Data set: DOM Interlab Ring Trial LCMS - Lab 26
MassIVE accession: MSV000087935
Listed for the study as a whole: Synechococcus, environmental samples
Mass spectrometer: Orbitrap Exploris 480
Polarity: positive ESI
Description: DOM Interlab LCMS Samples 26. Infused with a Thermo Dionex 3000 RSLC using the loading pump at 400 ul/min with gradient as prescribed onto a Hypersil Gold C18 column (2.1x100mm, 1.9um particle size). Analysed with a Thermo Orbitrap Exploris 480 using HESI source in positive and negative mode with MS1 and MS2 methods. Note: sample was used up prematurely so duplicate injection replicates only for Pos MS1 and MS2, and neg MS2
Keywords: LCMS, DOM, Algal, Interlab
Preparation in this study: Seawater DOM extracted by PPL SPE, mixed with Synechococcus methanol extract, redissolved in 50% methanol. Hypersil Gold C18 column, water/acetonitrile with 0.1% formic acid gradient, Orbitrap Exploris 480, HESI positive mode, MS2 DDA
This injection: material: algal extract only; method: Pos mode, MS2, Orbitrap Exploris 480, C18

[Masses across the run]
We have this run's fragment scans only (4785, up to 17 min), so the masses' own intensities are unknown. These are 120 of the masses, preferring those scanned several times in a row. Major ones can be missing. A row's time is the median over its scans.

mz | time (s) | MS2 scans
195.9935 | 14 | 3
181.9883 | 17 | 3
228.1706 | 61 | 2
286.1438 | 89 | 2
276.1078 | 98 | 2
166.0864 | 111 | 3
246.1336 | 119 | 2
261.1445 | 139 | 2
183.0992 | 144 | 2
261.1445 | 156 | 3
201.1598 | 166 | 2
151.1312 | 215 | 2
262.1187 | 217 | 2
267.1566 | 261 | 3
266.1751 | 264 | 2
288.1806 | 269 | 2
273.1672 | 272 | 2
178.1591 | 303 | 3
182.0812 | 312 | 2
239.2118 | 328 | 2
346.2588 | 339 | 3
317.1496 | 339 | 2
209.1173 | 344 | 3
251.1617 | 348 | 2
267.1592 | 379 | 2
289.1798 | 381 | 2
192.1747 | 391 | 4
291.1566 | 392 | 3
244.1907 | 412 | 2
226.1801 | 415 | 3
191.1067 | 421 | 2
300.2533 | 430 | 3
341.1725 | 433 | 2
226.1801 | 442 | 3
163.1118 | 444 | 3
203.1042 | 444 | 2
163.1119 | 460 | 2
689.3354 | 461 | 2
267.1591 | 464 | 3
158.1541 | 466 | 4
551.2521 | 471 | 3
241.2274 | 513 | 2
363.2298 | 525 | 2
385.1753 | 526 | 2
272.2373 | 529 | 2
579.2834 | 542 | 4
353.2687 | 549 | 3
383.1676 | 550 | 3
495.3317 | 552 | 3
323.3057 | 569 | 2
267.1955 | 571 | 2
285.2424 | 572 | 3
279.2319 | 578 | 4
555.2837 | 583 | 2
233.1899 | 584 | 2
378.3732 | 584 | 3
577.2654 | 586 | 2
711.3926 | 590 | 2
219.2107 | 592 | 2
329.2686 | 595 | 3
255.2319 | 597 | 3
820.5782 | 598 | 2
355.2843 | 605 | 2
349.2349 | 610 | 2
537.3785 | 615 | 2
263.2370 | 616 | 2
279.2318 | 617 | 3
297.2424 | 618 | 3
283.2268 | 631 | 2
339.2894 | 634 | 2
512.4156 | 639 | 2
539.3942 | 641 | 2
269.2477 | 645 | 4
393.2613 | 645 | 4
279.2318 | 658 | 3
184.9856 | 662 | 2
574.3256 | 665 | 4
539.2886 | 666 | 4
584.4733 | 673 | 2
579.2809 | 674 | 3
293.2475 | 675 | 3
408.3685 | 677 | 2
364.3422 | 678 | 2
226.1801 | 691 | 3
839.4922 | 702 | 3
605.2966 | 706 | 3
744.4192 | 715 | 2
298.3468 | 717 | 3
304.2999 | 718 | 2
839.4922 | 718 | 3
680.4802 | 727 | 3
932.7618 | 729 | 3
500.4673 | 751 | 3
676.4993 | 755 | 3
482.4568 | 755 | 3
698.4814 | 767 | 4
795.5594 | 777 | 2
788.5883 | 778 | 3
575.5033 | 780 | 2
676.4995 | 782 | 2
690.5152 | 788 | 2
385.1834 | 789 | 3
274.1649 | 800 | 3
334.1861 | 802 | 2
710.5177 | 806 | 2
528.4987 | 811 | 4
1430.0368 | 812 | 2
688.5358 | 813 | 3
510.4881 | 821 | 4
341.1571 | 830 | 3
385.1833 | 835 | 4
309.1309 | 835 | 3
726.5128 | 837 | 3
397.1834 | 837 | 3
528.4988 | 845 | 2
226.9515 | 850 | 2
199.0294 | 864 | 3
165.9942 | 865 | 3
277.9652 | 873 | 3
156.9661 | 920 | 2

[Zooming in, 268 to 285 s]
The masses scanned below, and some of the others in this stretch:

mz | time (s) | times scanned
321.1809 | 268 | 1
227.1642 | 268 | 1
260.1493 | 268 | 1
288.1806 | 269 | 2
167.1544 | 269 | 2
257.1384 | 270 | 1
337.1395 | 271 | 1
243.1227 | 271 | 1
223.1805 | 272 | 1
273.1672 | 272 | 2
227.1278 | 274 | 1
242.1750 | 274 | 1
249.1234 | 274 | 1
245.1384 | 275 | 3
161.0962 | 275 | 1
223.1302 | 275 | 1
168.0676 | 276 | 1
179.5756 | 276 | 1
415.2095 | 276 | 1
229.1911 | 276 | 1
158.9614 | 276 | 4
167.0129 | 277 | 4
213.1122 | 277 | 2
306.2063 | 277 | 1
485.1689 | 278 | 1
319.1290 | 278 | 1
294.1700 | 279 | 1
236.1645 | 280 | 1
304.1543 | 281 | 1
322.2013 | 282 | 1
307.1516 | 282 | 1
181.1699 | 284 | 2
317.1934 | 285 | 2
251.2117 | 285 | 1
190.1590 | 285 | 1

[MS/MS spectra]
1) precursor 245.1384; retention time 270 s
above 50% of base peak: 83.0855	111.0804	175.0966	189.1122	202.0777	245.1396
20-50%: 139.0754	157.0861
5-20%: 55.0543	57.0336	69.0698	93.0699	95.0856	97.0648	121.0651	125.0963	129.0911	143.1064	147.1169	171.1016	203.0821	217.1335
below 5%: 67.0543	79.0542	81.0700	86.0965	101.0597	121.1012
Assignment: C12H21O5+; most likely C12H20O5 as [M+H]+. No structure assigned.
Peaks: 55.0543 C4H7+; 57.0336 C3H5O+; 69.0698 C5H9+; 83.0855 C6H11+; 93.0699 C7H9+; 95.0856 C7H11+; 97.0648 C6H9O+; 111.0804 C7H11O+; 121.0651 C8H9O+; 125.0963 C8H13O+; 129.0911 C7H13O2+; 139.0754 C8H11O2+; 143.1064 C8H15O2+; 147.1169 C11H15+; 157.0861 C8H13O3+ (C4H8O2 lost); 171.1016 C9H15O3+ (C3H6O2 lost); 175.0966 C8H15O4+ (C4H6O lost); 189.1122 C9H17O4+ (C3H4O lost); 245.1396 C12H21O5+ (precursor)

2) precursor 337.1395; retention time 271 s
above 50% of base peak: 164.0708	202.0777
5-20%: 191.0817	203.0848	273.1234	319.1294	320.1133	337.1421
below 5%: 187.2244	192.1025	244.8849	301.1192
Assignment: Tentative composition C16H21N2O6+. This spectrum alone may not be enough to confirm it.
Peaks: 164.0708 C9H10NO2+; 191.0817 C10H11N2O2+; 273.1234 C15H17N2O3+ (CH2O2 + H2O lost); 301.1192 C16H17N2O4+ (2 H2O lost); 319.1294 C16H19N2O5+ (H2O lost); 320.1133 C16H18NO6+ (NH3 lost); 337.1421 C16H21N2O6+ (precursor)

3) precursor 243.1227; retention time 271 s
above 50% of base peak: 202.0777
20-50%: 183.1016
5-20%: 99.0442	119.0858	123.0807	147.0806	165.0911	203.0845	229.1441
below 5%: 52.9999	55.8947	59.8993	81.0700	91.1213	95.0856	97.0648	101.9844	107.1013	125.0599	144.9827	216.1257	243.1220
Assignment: Tentative composition C12H19O5+. Some main peaks are unassigned, so the spectrum may be mixed.

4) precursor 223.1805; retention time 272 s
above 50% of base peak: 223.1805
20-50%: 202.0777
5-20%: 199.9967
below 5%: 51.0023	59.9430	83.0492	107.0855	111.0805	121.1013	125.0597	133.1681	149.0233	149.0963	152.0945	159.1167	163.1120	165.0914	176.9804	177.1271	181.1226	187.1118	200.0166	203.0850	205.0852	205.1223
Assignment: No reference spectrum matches. Formula: undetermined. By mass alone: 163.1120 C11H15O+, 149.0963 C10H13O+, 121.1013 C9H13+, 107.0855 C8H11+, 83.0492 C5H7O+.

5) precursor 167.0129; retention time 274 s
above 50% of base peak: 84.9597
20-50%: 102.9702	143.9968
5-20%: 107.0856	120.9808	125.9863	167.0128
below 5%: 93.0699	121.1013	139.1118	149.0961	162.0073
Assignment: Likely inorganic or metal-containing ion.

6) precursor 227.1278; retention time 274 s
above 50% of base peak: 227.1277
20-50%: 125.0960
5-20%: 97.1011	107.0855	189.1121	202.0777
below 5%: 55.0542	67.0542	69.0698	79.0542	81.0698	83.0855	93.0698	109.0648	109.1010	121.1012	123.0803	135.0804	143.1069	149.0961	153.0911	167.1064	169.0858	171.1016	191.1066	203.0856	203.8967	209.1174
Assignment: C12H19O4+; most likely C12H18O4 as [M+H]+. No structure assigned.
Peaks: 55.0542 C4H7+; 67.0542 C5H7+; 69.0698 C5H9+; 79.0542 C6H7+; 81.0698 C6H9+; 83.0855 C6H11+; 93.0698 C7H9+; 97.1011 C7H13+; 107.0855 C8H11+; 109.0648 C7H9O+; 109.1010 C8H13+; 121.1012 C9H13+; 123.0803 C8H11O+; 125.0960 C8H13O+; 135.0804 C9H11O+ (C3H8O3 lost); 143.1069 C8H15O2+ (C4H4O2 lost); 149.0961 C10H13O+ (C2H6O3 lost); 153.0911 C9H13O2+ (C3H6O2 lost); 167.1064 C10H15O2+ (C2H4O2 lost); 169.0858 C9H13O3+ (C3H6O lost); 171.1016 C9H15O3+ (C3H4O lost); 189.1121 C9H17O4+ (C3H2 lost); 191.1066 C12H15O2+ (2 H2O lost); 209.1174 C12H17O3+ (H2O lost); 227.1277 C12H19O4+ (precursor)
Possible structures for C12H18O4 [M+H]+ (probability): C#CCOC(=O)CCCCCCCC(=O)O (in silico) 10%; something else 90%

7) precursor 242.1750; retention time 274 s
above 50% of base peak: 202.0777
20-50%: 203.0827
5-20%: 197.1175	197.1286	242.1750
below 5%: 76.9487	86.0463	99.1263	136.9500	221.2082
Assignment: Ion formula C13H24NO3+; adduct and structure open. This ion alone may not settle the call. Some main peaks are unassigned, so the spectrum may be mixed.

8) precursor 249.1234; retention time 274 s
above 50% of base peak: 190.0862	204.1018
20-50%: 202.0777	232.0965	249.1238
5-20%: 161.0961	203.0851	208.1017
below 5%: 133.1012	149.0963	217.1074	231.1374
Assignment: C13H17N2O3+; most likely C13H16N2O3 as [M+H]+. No structure assigned.
Peaks: 133.1012 C10H13+; 149.0963 C10H13O+; 161.0961 C11H13O+ (C2H4N2O2 lost); 190.0862 C11H12NO2+ (C2H5NO lost); 204.1018 C12H14NO2+ (CH3NO lost); 232.0965 C13H14NO3+ (NH3 lost); 249.1238 C13H17N2O3+ (precursor)
Possible structures for C13H16N2O3 [M+H]+ (probability): 2-(5-methoxy-1,3-dimethyl-2-oxoindol-3-yl)acetamide, COc1ccc2c(c1)C(C)(CC(N)=O)C(=O)N2C 30%; something else 70%

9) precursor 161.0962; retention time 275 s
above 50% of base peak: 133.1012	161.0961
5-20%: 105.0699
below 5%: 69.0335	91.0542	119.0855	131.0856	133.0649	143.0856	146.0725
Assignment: Ion formula C11H13O+; adduct and structure open. Possibly formed in the source.
Peaks: 91.0542 C7H7+ (C4H6O lost); 105.0699 C8H9+ (C3H4O lost); 119.0855 C9H11+ (C2H2O lost); 133.1012 C10H13+ (CO lost); 161.0961 C11H13O+ (precursor)

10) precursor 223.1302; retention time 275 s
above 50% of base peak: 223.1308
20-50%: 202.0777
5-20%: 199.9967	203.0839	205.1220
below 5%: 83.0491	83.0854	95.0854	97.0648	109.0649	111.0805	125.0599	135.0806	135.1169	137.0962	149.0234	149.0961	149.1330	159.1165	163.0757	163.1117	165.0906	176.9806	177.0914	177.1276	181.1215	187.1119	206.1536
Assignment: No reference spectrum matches. Formula: undetermined.

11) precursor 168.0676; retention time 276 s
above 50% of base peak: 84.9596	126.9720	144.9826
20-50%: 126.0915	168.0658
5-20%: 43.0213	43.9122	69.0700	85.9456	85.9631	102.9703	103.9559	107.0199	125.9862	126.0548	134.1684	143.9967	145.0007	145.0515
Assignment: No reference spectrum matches. Formula: undetermined. By mass alone: 69.0700 C5H9+.

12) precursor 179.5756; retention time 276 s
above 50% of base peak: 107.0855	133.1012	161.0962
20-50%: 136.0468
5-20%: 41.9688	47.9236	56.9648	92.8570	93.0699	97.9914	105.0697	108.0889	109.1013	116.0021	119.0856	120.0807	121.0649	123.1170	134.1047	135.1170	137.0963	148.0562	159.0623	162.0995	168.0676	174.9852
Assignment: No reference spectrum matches. Formula: undetermined.

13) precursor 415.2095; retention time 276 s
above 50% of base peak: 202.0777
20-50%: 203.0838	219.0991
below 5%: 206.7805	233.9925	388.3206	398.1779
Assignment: Likely Loliolide, CC1(C)CC(O)CC2(C)OC(=O)C=C12 (C11H16O3, [2M+Na]+). Likely class: Benzofurans. This ion alone may not settle the call.
Peaks: 219.0991 C11H16NaO3+

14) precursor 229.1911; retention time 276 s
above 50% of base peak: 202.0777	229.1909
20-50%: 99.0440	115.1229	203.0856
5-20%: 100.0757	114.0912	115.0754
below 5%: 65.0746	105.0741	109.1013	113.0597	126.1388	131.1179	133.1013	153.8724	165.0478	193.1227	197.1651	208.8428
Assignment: Tentative composition C12H25N2O2+. This spectrum alone may not be enough to confirm it.

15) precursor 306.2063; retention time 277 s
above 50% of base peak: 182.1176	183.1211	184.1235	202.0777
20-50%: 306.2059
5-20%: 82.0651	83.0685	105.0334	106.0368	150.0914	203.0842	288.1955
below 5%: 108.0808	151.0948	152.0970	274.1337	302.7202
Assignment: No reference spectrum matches. Formula: undetermined. By mass alone: 150.0914 C9H12NO+, 82.0651 C5H8N+.

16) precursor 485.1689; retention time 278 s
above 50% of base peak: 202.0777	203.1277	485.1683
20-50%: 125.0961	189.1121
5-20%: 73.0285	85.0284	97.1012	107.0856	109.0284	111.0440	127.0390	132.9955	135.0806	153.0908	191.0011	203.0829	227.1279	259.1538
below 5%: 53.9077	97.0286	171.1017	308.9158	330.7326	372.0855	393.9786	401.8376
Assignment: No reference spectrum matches. Tentative formulas, best first: C19H33O12S+ 0.14. By mass alone: 135.0806 C9H11O+, 127.0390 C6H7O3+, 125.0961 C8H13O+, 111.0440 C6H7O2+, 109.0284 C6H5O2+, 107.0856 C8H11+, 97.1012 C7H13+, 85.0284 C4H5O2+, 73.0285 C3H5O2+.

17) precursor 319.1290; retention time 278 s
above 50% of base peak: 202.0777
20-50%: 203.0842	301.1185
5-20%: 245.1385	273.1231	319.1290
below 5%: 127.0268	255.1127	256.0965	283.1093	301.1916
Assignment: Tentative composition C16H19N2O5+. This spectrum alone may not be enough to confirm it. Some main peaks are unassigned, so the spectrum may be mixed.

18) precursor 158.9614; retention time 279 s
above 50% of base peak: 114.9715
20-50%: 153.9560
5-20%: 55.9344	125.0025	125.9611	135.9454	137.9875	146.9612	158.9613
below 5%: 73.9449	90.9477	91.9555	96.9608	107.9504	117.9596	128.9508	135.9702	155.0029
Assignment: Likely salt cluster ion.

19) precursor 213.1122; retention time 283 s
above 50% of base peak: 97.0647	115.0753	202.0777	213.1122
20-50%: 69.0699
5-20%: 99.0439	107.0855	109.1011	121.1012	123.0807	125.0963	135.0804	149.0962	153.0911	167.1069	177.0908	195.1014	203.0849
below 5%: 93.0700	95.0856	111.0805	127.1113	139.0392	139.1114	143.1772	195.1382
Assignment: Ion formula C11H17O4+; adduct and structure open.
Peaks: 69.0699 C5H9+; 93.0700 C7H9+; 95.0856 C7H11+; 97.0647 C6H9O+; 99.0439 C5H7O2+; 107.0855 C8H11+; 109.1011 C8H13+; 115.0753 C6H11O2+ (C5H6O2 lost); 121.1012 C9H13+ (C2H4O4 lost); 123.0807 C8H11O+ (C3H6O3 lost); 125.0963 C8H13O+ (C3H4O3 lost); 135.0804 C9H11O+ (C2H6O3 lost); 149.0962 C10H13O+ (CH2O2 + H2O lost); 153.0911 C9H13O2+ (C2H4O2 lost); 167.1069 C10H15O2+ (CH2O2 lost); 177.0908 C11H13O2+ (2 H2O lost); 195.1014 C11H15O3+ (H2O lost); 213.1122 C11H17O4+ (precursor)

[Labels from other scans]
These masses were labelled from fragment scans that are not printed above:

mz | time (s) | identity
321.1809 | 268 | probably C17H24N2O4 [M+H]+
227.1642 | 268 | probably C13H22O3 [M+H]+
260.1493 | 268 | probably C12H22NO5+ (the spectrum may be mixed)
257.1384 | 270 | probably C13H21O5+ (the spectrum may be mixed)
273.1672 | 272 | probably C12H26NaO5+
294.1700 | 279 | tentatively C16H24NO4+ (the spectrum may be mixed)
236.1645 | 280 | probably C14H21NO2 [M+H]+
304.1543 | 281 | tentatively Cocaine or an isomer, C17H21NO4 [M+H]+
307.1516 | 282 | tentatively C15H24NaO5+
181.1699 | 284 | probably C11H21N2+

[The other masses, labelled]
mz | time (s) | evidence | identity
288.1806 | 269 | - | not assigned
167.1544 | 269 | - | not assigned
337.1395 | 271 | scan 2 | tentatively C16H21N2O6+
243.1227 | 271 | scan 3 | tentatively C12H19O5+ (the spectrum may be mixed)
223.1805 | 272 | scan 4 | not assigned
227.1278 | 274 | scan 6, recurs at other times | probably C12H18O4 [M+H]+ (perhaps background, or a peak's tail)
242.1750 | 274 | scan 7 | probably C13H24NO3+ (the spectrum may be mixed)
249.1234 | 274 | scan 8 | probably C13H16N2O3 [M+H]+
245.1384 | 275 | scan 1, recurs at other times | probably C12H20O5 [M+H]+ (perhaps background, or a peak's tail)
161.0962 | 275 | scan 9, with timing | probably [M+H-2H2O]+ of the molecule that gives 415.2095 (likely Loliolide)
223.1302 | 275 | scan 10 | not assigned
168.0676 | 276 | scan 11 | not assigned
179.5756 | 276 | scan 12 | not assigned
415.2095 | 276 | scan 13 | likely Loliolide, C11H16O3 [2M+Na]+
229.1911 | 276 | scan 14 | tentatively C12H25N2O2+
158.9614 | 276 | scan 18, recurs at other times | probably a salt cluster ion (perhaps background, or a peak's tail)
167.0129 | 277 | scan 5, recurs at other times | probably an inorganic or metal-containing ion (perhaps background, or a peak's tail)
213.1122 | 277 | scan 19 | C11H17O4+
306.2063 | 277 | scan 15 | not assigned
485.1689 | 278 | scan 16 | not assigned
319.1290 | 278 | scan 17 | tentatively C16H19N2O5+ (the spectrum may be mixed)
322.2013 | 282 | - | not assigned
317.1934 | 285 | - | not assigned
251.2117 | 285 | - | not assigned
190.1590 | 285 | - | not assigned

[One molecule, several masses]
- At 276 s, 2 masses probably come from one molecule, likely Loliolide (C11H16O3): 415.2095 [2M+Na]+ and 161.0962 [M+H-2H2O]+.